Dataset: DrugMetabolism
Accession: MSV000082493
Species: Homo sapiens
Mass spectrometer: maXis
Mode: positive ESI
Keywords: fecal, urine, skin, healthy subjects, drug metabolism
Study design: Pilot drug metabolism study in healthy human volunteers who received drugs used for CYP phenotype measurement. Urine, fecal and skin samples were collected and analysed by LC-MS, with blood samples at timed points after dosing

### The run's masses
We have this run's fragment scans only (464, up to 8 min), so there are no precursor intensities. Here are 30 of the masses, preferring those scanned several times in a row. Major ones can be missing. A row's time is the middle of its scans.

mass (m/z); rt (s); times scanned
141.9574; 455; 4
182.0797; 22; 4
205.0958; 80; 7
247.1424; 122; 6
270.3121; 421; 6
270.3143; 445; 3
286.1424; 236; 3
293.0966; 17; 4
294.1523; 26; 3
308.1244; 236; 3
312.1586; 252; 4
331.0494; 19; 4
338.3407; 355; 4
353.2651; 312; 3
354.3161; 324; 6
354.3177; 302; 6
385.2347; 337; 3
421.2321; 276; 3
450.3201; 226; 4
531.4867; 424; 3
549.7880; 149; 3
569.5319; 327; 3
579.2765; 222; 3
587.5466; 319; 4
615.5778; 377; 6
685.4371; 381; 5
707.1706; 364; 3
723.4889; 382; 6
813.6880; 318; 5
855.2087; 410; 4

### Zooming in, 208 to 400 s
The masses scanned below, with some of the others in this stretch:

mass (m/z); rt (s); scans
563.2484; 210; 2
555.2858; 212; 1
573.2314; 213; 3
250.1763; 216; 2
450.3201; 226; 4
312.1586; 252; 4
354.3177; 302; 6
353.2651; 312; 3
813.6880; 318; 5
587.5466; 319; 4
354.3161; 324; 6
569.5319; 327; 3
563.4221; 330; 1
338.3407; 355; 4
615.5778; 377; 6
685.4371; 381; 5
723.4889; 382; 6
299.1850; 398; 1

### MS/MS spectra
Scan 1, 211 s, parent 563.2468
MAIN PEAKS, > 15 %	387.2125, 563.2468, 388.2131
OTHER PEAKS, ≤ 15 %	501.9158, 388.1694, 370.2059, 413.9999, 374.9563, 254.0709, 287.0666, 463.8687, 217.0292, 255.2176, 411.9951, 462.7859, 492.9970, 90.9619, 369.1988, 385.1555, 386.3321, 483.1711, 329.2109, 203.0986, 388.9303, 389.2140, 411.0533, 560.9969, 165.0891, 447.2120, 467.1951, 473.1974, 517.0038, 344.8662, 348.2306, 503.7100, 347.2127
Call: Tentative composition C27H40NaO11+.
Fragment ions:
- 329.2109: C21H29O3+
- 369.1988: C21H30NaO4+
- 387.2125: C21H32NaO5+
- 563.2468: C27H40NaO11+ (precursor)

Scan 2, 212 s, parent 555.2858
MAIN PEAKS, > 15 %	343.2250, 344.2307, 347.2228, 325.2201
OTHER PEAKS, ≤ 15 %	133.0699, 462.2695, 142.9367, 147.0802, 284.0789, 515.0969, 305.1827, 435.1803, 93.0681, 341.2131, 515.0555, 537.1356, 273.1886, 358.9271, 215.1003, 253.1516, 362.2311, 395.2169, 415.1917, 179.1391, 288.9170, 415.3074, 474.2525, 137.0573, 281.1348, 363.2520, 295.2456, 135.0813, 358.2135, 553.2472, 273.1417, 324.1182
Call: Tentative composition C28H43O11+. Another ion of the same compound would help confirm this.
Fragment ions:
- 93.0681: C7H9+
- 135.0813: C9H11O+
- 147.0802: C10H11O+
- 281.1348: C15H21O5+
- 325.2201: C15H33O7+
- 343.2250: C22H31O3+
- 347.2228: C21H31O4+
- 363.2520: C22H35O4+
- 395.2169: C25H31O4+
- 415.1917: C20H31O9+
- 435.1803: C19H31O11+

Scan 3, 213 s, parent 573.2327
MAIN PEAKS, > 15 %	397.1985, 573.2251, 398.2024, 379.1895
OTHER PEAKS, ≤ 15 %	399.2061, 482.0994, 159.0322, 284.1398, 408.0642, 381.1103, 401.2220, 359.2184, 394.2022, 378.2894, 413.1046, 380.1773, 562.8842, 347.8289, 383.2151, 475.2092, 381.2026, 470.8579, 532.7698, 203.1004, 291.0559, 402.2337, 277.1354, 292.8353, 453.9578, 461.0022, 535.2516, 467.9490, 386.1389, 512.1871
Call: Tentative composition C28H38NaO11+. This scan alone may not settle the call.
Fragment ions:
- 381.1103: C16H22NaO9+
- 573.2251: C28H38NaO11+ (precursor)

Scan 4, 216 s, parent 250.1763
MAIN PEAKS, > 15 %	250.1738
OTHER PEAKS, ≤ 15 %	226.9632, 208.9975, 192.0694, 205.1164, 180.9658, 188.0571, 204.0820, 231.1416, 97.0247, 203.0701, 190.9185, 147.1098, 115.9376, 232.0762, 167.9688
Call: The ion is C13H25NNaO2+. Another ion of the same compound would help confirm this.

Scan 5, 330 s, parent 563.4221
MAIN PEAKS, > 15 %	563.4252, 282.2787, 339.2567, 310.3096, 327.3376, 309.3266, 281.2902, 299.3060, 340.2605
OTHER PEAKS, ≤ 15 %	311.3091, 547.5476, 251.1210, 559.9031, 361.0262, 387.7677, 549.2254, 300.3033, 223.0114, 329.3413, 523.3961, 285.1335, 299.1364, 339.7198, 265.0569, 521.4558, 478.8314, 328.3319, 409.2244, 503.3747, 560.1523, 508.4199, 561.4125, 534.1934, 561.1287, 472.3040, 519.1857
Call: Tentative composition C32H60NaO6+. This scan alone may not settle the call. Much of the strong signal is not assigned to this ion.

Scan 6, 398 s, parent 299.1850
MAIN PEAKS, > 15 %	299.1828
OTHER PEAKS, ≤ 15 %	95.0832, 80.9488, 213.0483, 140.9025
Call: Tentative composition C16H27O5+.

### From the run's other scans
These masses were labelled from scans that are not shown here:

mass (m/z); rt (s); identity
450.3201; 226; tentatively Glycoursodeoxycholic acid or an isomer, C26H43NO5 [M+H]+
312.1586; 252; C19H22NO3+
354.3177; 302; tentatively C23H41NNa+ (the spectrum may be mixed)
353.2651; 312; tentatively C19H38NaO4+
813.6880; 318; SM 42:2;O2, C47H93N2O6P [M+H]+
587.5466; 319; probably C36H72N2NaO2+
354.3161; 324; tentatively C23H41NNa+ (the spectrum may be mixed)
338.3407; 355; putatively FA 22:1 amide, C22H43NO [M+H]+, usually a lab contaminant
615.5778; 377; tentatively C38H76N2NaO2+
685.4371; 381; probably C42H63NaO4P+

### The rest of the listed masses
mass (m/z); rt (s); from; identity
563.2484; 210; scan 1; tentatively C27H40NaO11+
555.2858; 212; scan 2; tentatively C28H43O11+
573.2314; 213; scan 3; tentatively C28H38NaO11+
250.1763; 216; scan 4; probably C13H25NNaO2+
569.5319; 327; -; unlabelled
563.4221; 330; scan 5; tentatively C32H60NaO6+ (the spectrum may be mixed)
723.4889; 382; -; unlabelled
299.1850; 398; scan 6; tentatively C16H27O5+